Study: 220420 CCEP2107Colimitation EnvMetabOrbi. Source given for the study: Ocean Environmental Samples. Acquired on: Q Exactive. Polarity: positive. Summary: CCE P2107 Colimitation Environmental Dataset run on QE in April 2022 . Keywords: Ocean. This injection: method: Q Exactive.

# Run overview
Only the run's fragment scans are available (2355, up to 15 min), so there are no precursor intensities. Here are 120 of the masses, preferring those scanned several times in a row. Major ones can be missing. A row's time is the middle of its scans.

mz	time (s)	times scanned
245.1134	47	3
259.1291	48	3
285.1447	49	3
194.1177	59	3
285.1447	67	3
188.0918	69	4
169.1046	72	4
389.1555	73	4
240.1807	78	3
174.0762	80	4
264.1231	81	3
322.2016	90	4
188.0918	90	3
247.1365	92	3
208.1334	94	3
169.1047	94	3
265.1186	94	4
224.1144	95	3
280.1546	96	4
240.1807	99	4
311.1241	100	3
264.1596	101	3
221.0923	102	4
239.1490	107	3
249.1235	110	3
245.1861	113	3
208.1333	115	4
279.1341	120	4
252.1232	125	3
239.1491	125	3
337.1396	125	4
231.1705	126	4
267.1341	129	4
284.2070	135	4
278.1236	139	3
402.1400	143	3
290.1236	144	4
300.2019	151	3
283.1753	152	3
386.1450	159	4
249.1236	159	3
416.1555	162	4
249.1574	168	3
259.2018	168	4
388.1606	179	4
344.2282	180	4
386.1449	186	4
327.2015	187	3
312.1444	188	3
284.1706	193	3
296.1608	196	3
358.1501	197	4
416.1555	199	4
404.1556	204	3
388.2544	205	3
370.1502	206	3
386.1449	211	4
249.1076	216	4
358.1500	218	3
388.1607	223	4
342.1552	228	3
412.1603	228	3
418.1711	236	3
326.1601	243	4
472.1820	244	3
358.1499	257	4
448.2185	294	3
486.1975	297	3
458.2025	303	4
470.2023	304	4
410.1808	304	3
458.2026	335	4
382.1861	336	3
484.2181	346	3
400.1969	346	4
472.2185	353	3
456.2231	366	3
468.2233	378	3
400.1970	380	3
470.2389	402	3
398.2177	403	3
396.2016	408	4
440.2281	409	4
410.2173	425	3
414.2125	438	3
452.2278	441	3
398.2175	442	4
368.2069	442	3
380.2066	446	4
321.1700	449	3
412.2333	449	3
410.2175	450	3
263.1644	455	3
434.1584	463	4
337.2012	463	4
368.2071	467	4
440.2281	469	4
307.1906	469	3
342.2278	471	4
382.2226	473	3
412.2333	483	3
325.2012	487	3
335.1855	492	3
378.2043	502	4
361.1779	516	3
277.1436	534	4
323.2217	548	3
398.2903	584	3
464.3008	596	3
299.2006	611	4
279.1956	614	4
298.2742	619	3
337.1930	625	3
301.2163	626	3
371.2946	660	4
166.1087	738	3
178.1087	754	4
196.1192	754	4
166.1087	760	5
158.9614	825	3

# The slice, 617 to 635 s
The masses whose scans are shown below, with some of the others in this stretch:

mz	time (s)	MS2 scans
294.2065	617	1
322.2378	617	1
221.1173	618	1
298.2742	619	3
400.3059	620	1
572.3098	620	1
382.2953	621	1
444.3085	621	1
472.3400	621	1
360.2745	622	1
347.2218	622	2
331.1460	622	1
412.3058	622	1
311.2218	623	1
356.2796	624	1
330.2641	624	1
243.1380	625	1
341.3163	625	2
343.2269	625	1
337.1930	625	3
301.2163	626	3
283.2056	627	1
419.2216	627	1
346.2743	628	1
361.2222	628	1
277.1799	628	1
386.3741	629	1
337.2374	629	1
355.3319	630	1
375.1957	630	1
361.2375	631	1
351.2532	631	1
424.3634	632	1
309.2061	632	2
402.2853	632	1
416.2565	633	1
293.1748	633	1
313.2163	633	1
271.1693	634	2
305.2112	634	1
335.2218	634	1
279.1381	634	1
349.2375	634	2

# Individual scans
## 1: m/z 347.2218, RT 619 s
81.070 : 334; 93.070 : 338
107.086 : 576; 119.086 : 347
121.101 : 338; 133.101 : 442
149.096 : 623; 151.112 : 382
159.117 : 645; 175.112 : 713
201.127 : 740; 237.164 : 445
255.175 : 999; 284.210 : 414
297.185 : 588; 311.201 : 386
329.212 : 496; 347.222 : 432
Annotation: Ion formula C21H31O4+; adduct and structure open. (p = 1.00).
Annotated peaks: m/z 81.070 C6H9+ | m/z 93.070 C7H9+ | m/z 107.086 C8H11+ | m/z 119.086 C9H11+ | m/z 121.101 C9H13+ | m/z 133.101 C10H13+ | m/z 149.096 C10H13O+ | m/z 151.112 C10H15O+ | m/z 159.117 C12H15+ | m/z 175.112 C12H15O+ | m/z 201.127 C14H17O+ | m/z 237.164 C18H21+ | m/z 255.175 C18H23O+ (C3H8O3 lost) | m/z 297.185 C20H25O2+ | m/z 311.201 C21H27O2+ (2 H2O lost) | m/z 329.212 C21H29O3+ (H2O lost) | m/z 347.222 C21H31O4+ (precursor)

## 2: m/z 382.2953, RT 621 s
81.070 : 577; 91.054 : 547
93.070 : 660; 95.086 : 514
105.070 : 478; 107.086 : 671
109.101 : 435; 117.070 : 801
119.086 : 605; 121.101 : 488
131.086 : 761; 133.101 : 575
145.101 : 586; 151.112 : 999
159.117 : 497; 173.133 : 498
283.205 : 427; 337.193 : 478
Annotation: Ion C22H40NO4+, likely [M+NH4]+ of C22H36O4; structure open. (p = 0.85).
Annotated peaks: m/z 81.070 C6H9+ | m/z 91.054 C7H7+ | m/z 93.070 C7H9+ | m/z 95.086 C7H11+ | m/z 105.070 C8H9+ | m/z 107.086 C8H11+ | m/z 109.101 C8H13+ | m/z 117.070 C9H9+ | m/z 119.086 C9H11+ | m/z 121.101 C9H13+ | m/z 131.086 C10H11+ | m/z 133.101 C10H13+ | m/z 145.101 C11H13+ | m/z 151.112 C10H15O+ | m/z 159.117 C12H15+ | m/z 173.133 C13H17+ | m/z 283.205 C20H27O+
Candidates for C22H36O4 [M+NH4]+, with the chance of each: Clinprost, CCCCCC(O)C=CC1C(O)CC2C=C(CCCCC(=O)OC)CC21, p=12% | not listed, p=88%

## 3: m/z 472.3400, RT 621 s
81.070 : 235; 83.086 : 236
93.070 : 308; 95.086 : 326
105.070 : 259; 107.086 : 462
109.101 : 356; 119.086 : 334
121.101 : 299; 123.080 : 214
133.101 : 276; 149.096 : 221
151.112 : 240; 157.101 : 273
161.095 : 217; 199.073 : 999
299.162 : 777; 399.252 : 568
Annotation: Ion formula C27H47NNaO4+; adduct and structure open. This ion alone may not settle the call. (p = 0.90).
Annotated peaks: m/z 81.070 C6H9+ | m/z 83.086 C6H11+ | m/z 93.070 C7H9+ | m/z 95.086 C7H11+ | m/z 105.070 C8H9+ | m/z 107.086 C8H11+ | m/z 109.101 C8H13+ | m/z 119.086 C9H11+ | m/z 121.101 C9H13+ | m/z 123.080 C8H11O+ | m/z 133.101 C10H13+ | m/z 149.096 C10H13O+ | m/z 151.112 C10H15O+ | m/z 157.101 C12H13+ | m/z 161.095 C11H13O+ | m/z 199.073 C11H12NaO2+ | m/z 299.162 C17H24NaO3+ | m/z 399.252 C23H36NaO4+ (C4H11N lost)

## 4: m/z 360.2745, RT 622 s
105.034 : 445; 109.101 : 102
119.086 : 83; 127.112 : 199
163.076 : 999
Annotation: Ion formula C19H38NO5+; adduct and structure open. A better scan would help confirm this. (p = 0.93).
Annotated peaks: m/z 105.034 C7H5O+ | m/z 109.101 C8H13+ | m/z 119.086 C9H11+ | m/z 127.112 C8H15O+ | m/z 163.076 C10H11O2+

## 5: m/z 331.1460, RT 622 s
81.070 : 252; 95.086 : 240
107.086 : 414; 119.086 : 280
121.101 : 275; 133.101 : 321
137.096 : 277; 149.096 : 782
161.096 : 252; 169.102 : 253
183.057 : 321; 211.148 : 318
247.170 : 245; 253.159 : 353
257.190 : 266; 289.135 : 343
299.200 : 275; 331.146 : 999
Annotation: Precursor loses C2H2O to 289.135. By mass alone: 169.102 C13H13+, 149.096 C10H13O+, 137.096 C9H13O+, 133.101 C10H13+, 121.101 C9H13+, 119.086 C9H11+, 107.086 C8H11+, 95.086 C7H11+, 81.070 C6H9+.

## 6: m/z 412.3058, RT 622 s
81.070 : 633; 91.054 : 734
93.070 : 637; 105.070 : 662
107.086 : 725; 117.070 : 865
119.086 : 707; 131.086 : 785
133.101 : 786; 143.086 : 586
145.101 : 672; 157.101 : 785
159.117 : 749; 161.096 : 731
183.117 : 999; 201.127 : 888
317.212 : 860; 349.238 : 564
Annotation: Ion formula C23H42NO5+; adduct and structure open. (p = 0.97).
Annotated peaks: m/z 81.070 C6H9+ | m/z 91.054 C7H7+ | m/z 93.070 C7H9+ | m/z 105.070 C8H9+ | m/z 107.086 C8H11+ | m/z 117.070 C9H9+ | m/z 119.086 C9H11+ | m/z 131.086 C10H11+ | m/z 133.101 C10H13+ | m/z 143.086 C11H11+ | m/z 145.101 C11H13+ | m/z 157.101 C12H13+ | m/z 159.117 C12H15+ | m/z 161.096 C11H13O+ | m/z 183.117 C14H15+ | m/z 201.127 C14H17O+ | m/z 317.212 C20H29O3+ | m/z 349.238 C21H33O4+

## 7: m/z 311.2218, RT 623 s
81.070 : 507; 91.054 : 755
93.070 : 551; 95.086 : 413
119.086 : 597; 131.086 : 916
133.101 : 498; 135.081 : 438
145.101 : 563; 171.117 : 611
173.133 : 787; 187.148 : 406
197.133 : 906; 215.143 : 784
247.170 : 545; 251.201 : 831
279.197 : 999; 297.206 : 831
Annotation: Ion formula C18H31O4+; adduct and structure open. (p = 1.00).
Annotated peaks: m/z 81.070 C6H9+ | m/z 91.054 C7H7+ | m/z 93.070 C7H9+ | m/z 95.086 C7H11+ | m/z 119.086 C9H11+ | m/z 131.086 C10H11+ | m/z 133.101 C10H13+ | m/z 135.081 C9H11O+ | m/z 145.101 C11H13+ | m/z 171.117 C13H15+ | m/z 197.133 C15H17+ | m/z 215.143 C15H19O+ | m/z 247.170 C16H23O2+ | m/z 251.201 C16H27O2+ (C2H4O2 lost) | m/z 297.206 C17H29O4+ (CH2 lost)

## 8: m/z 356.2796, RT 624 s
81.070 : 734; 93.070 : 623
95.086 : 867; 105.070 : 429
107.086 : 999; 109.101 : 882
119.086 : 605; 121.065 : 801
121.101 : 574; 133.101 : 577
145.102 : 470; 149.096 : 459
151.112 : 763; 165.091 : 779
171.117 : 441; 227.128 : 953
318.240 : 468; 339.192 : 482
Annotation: Ion formula probably C20H38NO4+. (p = 0.79).
Annotated peaks: m/z 81.070 C6H9+ | m/z 93.070 C7H9+ | m/z 95.086 C7H11+ | m/z 105.070 C8H9+ | m/z 107.086 C8H11+ | m/z 109.101 C8H13+ | m/z 119.086 C9H11+ | m/z 121.065 C8H9O+ | m/z 121.101 C9H13+ | m/z 133.101 C10H13+ | m/z 145.102 C11H13+ | m/z 149.096 C10H13O+ | m/z 151.112 C10H15O+ | m/z 165.091 C10H13O2+ | m/z 171.117 C13H15+ | m/z 227.128 C12H19O4+

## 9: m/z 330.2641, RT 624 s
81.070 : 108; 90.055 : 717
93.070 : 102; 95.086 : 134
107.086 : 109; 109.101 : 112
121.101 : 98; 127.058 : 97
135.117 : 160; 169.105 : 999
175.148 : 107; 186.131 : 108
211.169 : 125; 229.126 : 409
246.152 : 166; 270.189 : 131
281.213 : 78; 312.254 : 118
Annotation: Ion formula probably C18H36NO4+.

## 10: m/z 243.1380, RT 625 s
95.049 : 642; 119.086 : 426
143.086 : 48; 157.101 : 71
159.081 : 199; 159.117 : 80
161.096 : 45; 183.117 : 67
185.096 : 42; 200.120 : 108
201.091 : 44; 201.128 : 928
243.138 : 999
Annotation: Ion formula C16H19O2+; adduct and structure open. (p = 1.00).
Annotated peaks: m/z 95.049 C6H7O+ | m/z 119.086 C9H11+ | m/z 143.086 C11H11+ | m/z 157.101 C12H13+ (C4H6O2 lost) | m/z 159.081 C11H11O+ (C5H8O lost) | m/z 159.117 C12H15+ (C4H4O2 lost) | m/z 161.096 C11H13O+ (C5H6O lost) | m/z 183.117 C14H15+ (C2H4O2 lost) | m/z 185.096 C13H13O+ (C3H6O lost) | m/z 200.120 C14H16O+• | m/z 201.091 C13H13O2+ (C3H6 lost) | m/z 201.128 C14H17O+ (C2H2O lost) | m/z 243.138 C16H19O2+ (precursor)

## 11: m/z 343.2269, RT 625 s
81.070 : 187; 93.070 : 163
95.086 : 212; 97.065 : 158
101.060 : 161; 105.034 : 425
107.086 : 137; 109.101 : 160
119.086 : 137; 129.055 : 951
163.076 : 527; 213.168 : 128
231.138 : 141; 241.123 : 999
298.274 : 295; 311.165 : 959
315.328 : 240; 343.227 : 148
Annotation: Ion formula C22H31O3+; adduct and structure open. (p = 0.92).
Annotated peaks: m/z 81.070 C6H9+ | m/z 93.070 C7H9+ | m/z 95.086 C7H11+ | m/z 97.065 C6H9O+ | m/z 101.060 C5H9O2+ | m/z 105.034 C7H5O+ | m/z 107.086 C8H11+ | m/z 109.101 C8H13+ | m/z 119.086 C9H11+ | m/z 129.055 C6H9O3+ | m/z 163.076 C10H11O2+ | m/z 231.138 C15H19O2+ | m/z 241.123 C16H17O2+ | m/z 343.227 C22H31O3+ (precursor)

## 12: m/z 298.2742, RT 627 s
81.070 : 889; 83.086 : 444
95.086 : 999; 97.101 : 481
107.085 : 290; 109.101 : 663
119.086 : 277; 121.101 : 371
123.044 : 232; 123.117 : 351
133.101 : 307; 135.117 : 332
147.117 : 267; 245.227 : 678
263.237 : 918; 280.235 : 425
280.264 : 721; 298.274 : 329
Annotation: Ion formula C18H36NO2+; adduct and structure open. (p = 1.00).
Annotated peaks: m/z 81.070 C6H9+ | m/z 83.086 C6H11+ | m/z 95.086 C7H11+ | m/z 97.101 C7H13+ | m/z 107.085 C8H11+ | m/z 109.101 C8H13+ | m/z 119.086 C9H11+ | m/z 121.101 C9H13+ | m/z 123.117 C9H15+ | m/z 133.101 C10H13+ | m/z 135.117 C10H15+ | m/z 147.117 C11H15+ | m/z 245.227 C18H29+ (2 H2O + NH3 lost) | m/z 263.237 C18H31O+ (H2O + NH3 lost) | m/z 280.264 C18H34NO+ (H2O lost) | m/z 298.274 C18H36NO2+ (precursor)

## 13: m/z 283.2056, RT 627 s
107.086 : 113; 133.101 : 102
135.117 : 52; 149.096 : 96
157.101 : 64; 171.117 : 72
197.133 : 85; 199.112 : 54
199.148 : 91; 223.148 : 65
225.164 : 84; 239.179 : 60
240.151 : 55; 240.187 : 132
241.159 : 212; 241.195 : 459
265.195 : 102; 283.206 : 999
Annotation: Ion formula C20H27O+; adduct and structure open. (p = 1.00).
Annotated peaks: m/z 107.086 C8H11+ | m/z 133.101 C10H13+ | m/z 135.117 C10H15+ | m/z 149.096 C10H13O+ | m/z 157.101 C12H13+ | m/z 171.117 C13H15+ | m/z 197.133 C15H17+ (C5H10O lost) | m/z 199.112 C14H15O+ (C6H12 lost) | m/z 199.148 C15H19+ (C5H8O lost) | m/z 223.148 C17H19+ (C3H8O lost) | m/z 225.164 C17H21+ (C3H6O lost) | m/z 239.179 C18H23+ (C2H4O lost) | m/z 240.151 C17H20O+• | m/z 240.187 C18H24+• | m/z 241.159 C17H21O+ (C3H6 lost) | m/z 241.195 C18H25+ (C2H2O lost) | m/z 265.195 C20H25+ (H2O lost) | m/z 283.206 C20H27O+ (precursor)

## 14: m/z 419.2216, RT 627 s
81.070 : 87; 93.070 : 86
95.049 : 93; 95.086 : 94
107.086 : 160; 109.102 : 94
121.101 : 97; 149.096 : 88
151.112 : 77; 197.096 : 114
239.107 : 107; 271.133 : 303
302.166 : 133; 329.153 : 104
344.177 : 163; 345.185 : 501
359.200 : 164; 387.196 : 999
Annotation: Ion formula C27H31O4+; adduct and structure open. (p = 0.91).
Annotated peaks: m/z 81.070 C6H9+ | m/z 93.070 C7H9+ | m/z 95.049 C6H7O+ | m/z 95.086 C7H11+ | m/z 107.086 C8H11+ | m/z 109.102 C8H13+ | m/z 121.101 C9H13+ | m/z 149.096 C10H13O+ | m/z 151.112 C10H15O+ | m/z 197.096 C14H13O+ | m/z 239.107 C16H15O2+ | m/z 271.133 C17H19O3+ | m/z 344.177 C24H24O2+• | m/z 345.185 C24H25O2+ (C3H6O2 lost) | m/z 359.200 C25H27O2+ (C2H4O2 lost) | m/z 387.196 C26H27O3+ (CH4O lost)

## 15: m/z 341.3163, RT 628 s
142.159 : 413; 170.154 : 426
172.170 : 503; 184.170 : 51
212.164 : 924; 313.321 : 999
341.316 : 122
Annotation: Ion formula C20H41N2O2+; adduct and structure open. (p = 1.00).
Annotated peaks: m/z 142.159 C9H20N+ | m/z 170.154 C10H20NO+ | m/z 172.170 C10H22NO+ | m/z 184.170 C11H22NO+ | m/z 212.164 C12H22NO2+ | m/z 313.321 C19H41N2O+ (CO lost) | m/z 341.316 C20H41N2O2+ (precursor)

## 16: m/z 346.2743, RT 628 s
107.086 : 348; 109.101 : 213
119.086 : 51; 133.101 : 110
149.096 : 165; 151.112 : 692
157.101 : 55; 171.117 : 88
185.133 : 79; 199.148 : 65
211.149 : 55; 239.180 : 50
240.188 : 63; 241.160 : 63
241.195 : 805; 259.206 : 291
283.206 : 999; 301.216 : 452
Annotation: Ion formula C22H36NO2+; adduct and structure open. (p = 0.92).
Annotated peaks: m/z 107.086 C8H11+ | m/z 109.101 C8H13+ | m/z 119.086 C9H11+ | m/z 133.101 C10H13+ | m/z 149.096 C10H13O+ | m/z 151.112 C10H15O+ | m/z 157.101 C12H13+ | m/z 171.117 C13H15+ | m/z 185.133 C14H17+ | m/z 199.148 C15H19+ | m/z 241.195 C18H25+ | m/z 259.206 C18H27O+ (C4H9NO lost) | m/z 283.206 C20H27O+ | m/z 301.216 C20H29O2+ (C2H7N lost)

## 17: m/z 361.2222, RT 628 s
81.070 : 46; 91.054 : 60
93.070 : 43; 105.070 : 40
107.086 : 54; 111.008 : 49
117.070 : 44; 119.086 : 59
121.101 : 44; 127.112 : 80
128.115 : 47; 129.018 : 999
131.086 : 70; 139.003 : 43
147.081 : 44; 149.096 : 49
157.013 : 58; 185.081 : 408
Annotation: Tentatively Tributyl citrate, CCCCOC(=O)CC(O)(CC(=O)OCCCC)C(=O)OCCCC or a related isomer (C18H32O7, [M+H]+). (p = 0.68).
Annotated peaks: m/z 81.070 C6H9+ | m/z 91.054 C7H7+ | m/z 93.070 C7H9+ | m/z 105.070 C8H9+ | m/z 107.086 C8H11+ | m/z 111.008 C5H3O3+ | m/z 117.070 C9H9+ | m/z 119.086 C9H11+ | m/z 121.101 C9H13+ | m/z 127.112 C8H15O+ | m/z 129.018 C5H5O4+ | m/z 131.086 C10H11+ | m/z 147.081 C10H11O+ | m/z 149.096 C10H13O+ | m/z 157.013 C6H5O5+ | m/z 185.081 C9H13O4+

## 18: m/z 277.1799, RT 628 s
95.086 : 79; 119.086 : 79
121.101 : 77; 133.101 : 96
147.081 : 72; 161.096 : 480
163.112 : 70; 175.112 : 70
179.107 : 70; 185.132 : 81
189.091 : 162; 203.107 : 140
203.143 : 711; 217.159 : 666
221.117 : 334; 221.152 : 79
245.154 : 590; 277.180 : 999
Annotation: Level 3: related to the [M+H-2H2O]+ ion of Canangalia H, COC(=O)C=C(C)CCC1C(C)(O)CCC(O)C1(C)C, with +CO (+27.9949 Da). That gives C17H25O3+. The scaffold is a hypothesis.
Annotated peaks: m/z 95.086 C7H11+ | m/z 119.086 C9H11+ | m/z 121.101 C9H13+ | m/z 133.101 C10H13+ | m/z 147.081 C10H11O+ | m/z 161.096 C11H13O+ | m/z 163.112 C11H15O+ | m/z 175.112 C12H15O+ | m/z 179.107 C11H15O2+ (C6H10O lost) | m/z 189.091 C12H13O2+ (C5H12O lost) | m/z 203.107 C13H15O2+ (C4H10O lost) | m/z 203.143 C14H19O+ (C3H6O2 lost) | m/z 217.159 C15H21O+ (C2H4O2 lost) | m/z 221.117 C13H17O3+ (C4H8 lost) | m/z 245.154 C16H21O2+ (CH4O lost) | m/z 277.180 C17H25O3+ (precursor)

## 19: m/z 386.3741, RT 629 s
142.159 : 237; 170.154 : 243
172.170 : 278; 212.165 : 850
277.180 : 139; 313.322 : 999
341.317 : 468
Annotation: Ion formula probably C22H48N3O2+. (p = 0.85).
Annotated peaks: m/z 142.159 C9H20N+ | m/z 170.154 C10H20NO+ | m/z 172.170 C10H22NO+ | m/z 212.165 C12H22NO2+ | m/z 313.322 C19H41N2O+ (C3H7NO lost) | m/z 341.317 C20H41N2O2+ (C2H7N lost)

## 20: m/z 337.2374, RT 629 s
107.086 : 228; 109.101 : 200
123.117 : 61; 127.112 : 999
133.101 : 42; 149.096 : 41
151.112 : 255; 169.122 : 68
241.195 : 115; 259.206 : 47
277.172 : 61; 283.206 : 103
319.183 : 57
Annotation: Ion formula C20H33O4+; adduct and structure open. (p = 0.99).
Annotated peaks: m/z 107.086 C8H11+ | m/z 109.101 C8H13+ | m/z 123.117 C9H15+ | m/z 127.112 C8H15O+ | m/z 133.101 C10H13+ | m/z 149.096 C10H13O+ | m/z 151.112 C10H15O+ | m/z 169.122 C10H17O2+ | m/z 241.195 C18H25+ | m/z 259.206 C18H27O+ (C2H6O3 lost) | m/z 283.206 C20H27O+ (3 H2O lost)

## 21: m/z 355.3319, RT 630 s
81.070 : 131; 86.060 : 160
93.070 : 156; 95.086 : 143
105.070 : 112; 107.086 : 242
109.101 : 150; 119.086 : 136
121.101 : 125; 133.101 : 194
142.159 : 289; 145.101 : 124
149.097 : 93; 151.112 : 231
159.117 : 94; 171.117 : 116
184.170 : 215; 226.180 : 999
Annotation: Ranked ion formulas (unconfirmed): C21H43N2O2+, score 0.67. Top candidate: [M+H]+ of C21H42N2O2. Under C21H43N2O2+: fragment formulas: 226.180 C13H24NO2+, 184.170 C11H22NO+, 171.117 C13H15+, 159.117 C12H15+, 151.112 C10H15O+, 149.097 C10H13O+, 145.101 C11H13+, 142.159 C9H20N+, 133.101 C10H13+, 121.101 C9H13+, 119.086 C9H11+, 109.101 C8H13+, 107.086 C8H11+, 105.070 C8H9+, 95.086 C7H11+, 93.070 C7H9+, 86.060 C4H8NO+, 81.070 C6H9+.

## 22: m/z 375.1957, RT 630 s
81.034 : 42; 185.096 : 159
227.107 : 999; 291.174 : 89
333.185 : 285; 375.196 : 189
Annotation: Ion formula probably C25H27O3+. (p = 0.72).
Annotated peaks: m/z 81.034 C5H5O+ | m/z 185.096 C13H13O+ | m/z 227.107 C15H15O2+ | m/z 291.174 C21H23O+ (C4H4O2 lost) | m/z 333.185 C23H25O2+ (C2H2O lost) | m/z 375.196 C25H27O3+ (precursor)

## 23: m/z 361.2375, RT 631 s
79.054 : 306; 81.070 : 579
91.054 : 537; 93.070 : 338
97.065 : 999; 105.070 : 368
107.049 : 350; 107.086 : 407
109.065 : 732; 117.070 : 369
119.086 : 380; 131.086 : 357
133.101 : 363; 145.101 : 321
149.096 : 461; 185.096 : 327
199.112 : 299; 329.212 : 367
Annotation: Ion formula C22H33O4+; adduct and structure open. (p = 1.00).
Annotated peaks: m/z 79.054 C6H7+ | m/z 81.070 C6H9+ | m/z 91.054 C7H7+ | m/z 93.070 C7H9+ | m/z 97.065 C6H9O+ | m/z 105.070 C8H9+ | m/z 107.049 C7H7O+ | m/z 107.086 C8H11+ | m/z 109.065 C7H9O+ | m/z 117.070 C9H9+ | m/z 119.086 C9H11+ | m/z 131.086 C10H11+ | m/z 133.101 C10H13+ | m/z 145.101 C11H13+ | m/z 149.096 C10H13O+ | m/z 185.096 C13H13O+ | m/z 199.112 C14H15O+ | m/z 329.212 C21H29O3+ (CH4O lost)

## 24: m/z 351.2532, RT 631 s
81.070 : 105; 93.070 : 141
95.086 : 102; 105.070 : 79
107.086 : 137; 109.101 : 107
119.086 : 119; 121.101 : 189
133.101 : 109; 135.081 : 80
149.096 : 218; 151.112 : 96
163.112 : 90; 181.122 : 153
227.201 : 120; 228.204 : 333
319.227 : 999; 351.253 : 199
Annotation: Ion C21H35O4+, likely [M+H]+ of C21H34O4; structure open. (p = 0.86).
Annotated peaks: m/z 81.070 C6H9+ | m/z 93.070 C7H9+ | m/z 95.086 C7H11+ | m/z 105.070 C8H9+ | m/z 107.086 C8H11+ | m/z 109.101 C8H13+ | m/z 119.086 C9H11+ | m/z 121.101 C9H13+ | m/z 133.101 C10H13+ | m/z 135.081 C9H11O+ | m/z 149.096 C10H13O+ | m/z 151.112 C10H15O+ | m/z 163.112 C11H15O+ | m/z 181.122 C11H17O2+ | m/z 227.201 C14H27O2+ | m/z 319.227 C20H31O3+ (CH4O lost) | m/z 351.253 C21H35O4+ (precursor)

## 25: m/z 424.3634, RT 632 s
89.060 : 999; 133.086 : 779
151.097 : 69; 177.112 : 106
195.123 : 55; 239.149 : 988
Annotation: Laureth-5, CCCCCCCCCCCCOCCOCCOCCOCCOCCO or a close isomer (C22H46O6, [M+NH4]+). (p = 0.91).
Annotated peaks: m/z 151.097 C6H15O4+ | m/z 195.123 C8H19O5+ | m/z 239.149 C10H23O6+
Candidates for C22H46O6 [M+NH4]+, with the chance of each: Laureth-5, CCCCCCCCCCCCOCCOCCOCCOCCOCCO, p=48% | not listed, p=52%

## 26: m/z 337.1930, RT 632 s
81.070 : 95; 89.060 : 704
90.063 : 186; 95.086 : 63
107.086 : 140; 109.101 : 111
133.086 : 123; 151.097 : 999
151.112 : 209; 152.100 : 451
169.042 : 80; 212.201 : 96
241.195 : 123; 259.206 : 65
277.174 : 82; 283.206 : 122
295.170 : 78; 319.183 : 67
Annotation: Ion formula probably C19H30O3P+. This ion alone may not settle the call. Some main peaks are unassigned, so the spectrum may be mixed.

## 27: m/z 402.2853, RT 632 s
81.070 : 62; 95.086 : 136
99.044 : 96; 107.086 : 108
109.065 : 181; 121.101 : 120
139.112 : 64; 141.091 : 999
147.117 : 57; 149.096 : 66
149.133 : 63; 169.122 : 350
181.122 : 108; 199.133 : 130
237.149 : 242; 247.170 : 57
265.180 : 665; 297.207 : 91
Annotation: Ion C21H40NO6+, likely [M+NH4]+ of C21H36O6; structure open. (p = 0.88).
Annotated peaks: m/z 81.070 C6H9+ | m/z 95.086 C7H11+ | m/z 99.044 C5H7O2+ | m/z 107.086 C8H11+ | m/z 109.065 C7H9O+ | m/z 121.101 C9H13+ | m/z 139.112 C9H15O+ | m/z 141.091 C8H13O2+ | m/z 147.117 C11H15+ | m/z 149.096 C10H13O+ | m/z 149.133 C11H17+ | m/z 169.122 C10H17O2+ | m/z 181.122 C11H17O2+ | m/z 199.133 C11H19O3+ | m/z 297.207 C17H29O4+

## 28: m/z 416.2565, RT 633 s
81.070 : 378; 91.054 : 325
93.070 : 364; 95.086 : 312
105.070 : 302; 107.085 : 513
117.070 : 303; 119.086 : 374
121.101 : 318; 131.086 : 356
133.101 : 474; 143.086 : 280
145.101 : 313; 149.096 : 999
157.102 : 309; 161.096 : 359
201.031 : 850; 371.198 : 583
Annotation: Ranked ion formulas (unconfirmed): C21H39NO5P+, score 0.20. Precursor loses C2H7N to 371.198. By mass alone: 157.102 C12H13+, 149.096 C10H13O+, 145.101 C11H13+, 143.086 C11H11+, 133.101 C10H13+, 131.086 C10H11+, 121.101 C9H13+, 119.086 C9H11+, 117.070 C9H9+, 107.085 C8H11+, 105.070 C8H9+, 95.086 C7H11+, 93.070 C7H9+, 91.054 C7H7+, 81.070 C6H9+.

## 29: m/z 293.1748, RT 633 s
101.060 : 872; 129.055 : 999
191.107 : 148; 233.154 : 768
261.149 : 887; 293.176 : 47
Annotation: Ion C17H25O4+, likely [M+H]+ of C17H24O4; structure open. (p = 1.00).
Annotated peaks: m/z 101.060 C5H9O2+ | m/z 129.055 C6H9O3+ | m/z 191.107 C12H15O2+ | m/z 233.154 C15H21O2+ (C2H4O2 lost) | m/z 261.149 C16H21O3+ (CH4O lost) | m/z 293.176 C17H25O4+ (precursor)
Candidates for C17H24O4 [M+H]+, with the chance of each: COC(=O)CCCC(=O)c1cc(C(C)C)c(OC)cc1C, p=11% | methyl 5-(4-ethoxy-2,3,6-trimethylphenyl)-5-oxopentanoate, CCOc1cc(C)c(C(=O)CCCC(=O)OC)c(C)c1C, p=6% | not listed, p=83%

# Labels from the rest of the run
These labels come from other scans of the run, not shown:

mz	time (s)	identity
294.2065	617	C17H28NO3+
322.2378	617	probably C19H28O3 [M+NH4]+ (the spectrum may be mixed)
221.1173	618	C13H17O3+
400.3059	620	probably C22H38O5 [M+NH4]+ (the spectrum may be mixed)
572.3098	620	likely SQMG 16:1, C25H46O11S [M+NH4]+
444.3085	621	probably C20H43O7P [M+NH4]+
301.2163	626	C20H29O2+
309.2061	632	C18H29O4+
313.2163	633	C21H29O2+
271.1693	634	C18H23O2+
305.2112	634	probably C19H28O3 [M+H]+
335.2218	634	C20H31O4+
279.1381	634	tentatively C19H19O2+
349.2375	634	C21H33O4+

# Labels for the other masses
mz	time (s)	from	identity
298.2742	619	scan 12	C18H36NO2+
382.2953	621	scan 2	probably C22H36O4 [M+NH4]+
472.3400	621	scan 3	probably C27H47NNaO4+
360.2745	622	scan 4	probably C19H38NO5+
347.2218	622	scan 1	C21H31O4+
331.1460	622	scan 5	not assigned
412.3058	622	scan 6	C23H42NO5+
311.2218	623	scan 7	C18H31O4+
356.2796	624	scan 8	tentatively C20H38NO4+
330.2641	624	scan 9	tentatively C18H36NO4+
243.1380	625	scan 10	C16H19O2+
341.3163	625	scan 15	C20H41N2O2+
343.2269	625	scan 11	C22H31O3+
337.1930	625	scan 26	tentatively C19H30O3P+ (the spectrum may be mixed)
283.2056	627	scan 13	C20H27O+
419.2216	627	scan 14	C27H31O4+
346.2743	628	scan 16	C22H36NO2+
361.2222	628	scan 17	tentatively Tributyl citrate or an isomer, C18H32O7 [M+H]+, usually a lab contaminant
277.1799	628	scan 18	C17H25O3+
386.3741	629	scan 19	tentatively C22H48N3O2+
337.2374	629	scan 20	C20H33O4+
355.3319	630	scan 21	not assigned
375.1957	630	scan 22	tentatively C25H27O3+
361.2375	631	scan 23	C22H33O4+
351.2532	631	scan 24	probably C21H34O4 [M+H]+
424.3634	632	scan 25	Laureth-5 or an isomer, C22H46O6 [M+NH4]+, usually a lab contaminant
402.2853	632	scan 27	probably C21H36O6 [M+NH4]+
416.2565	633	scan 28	not assigned
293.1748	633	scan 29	probably C17H24O4 [M+H]+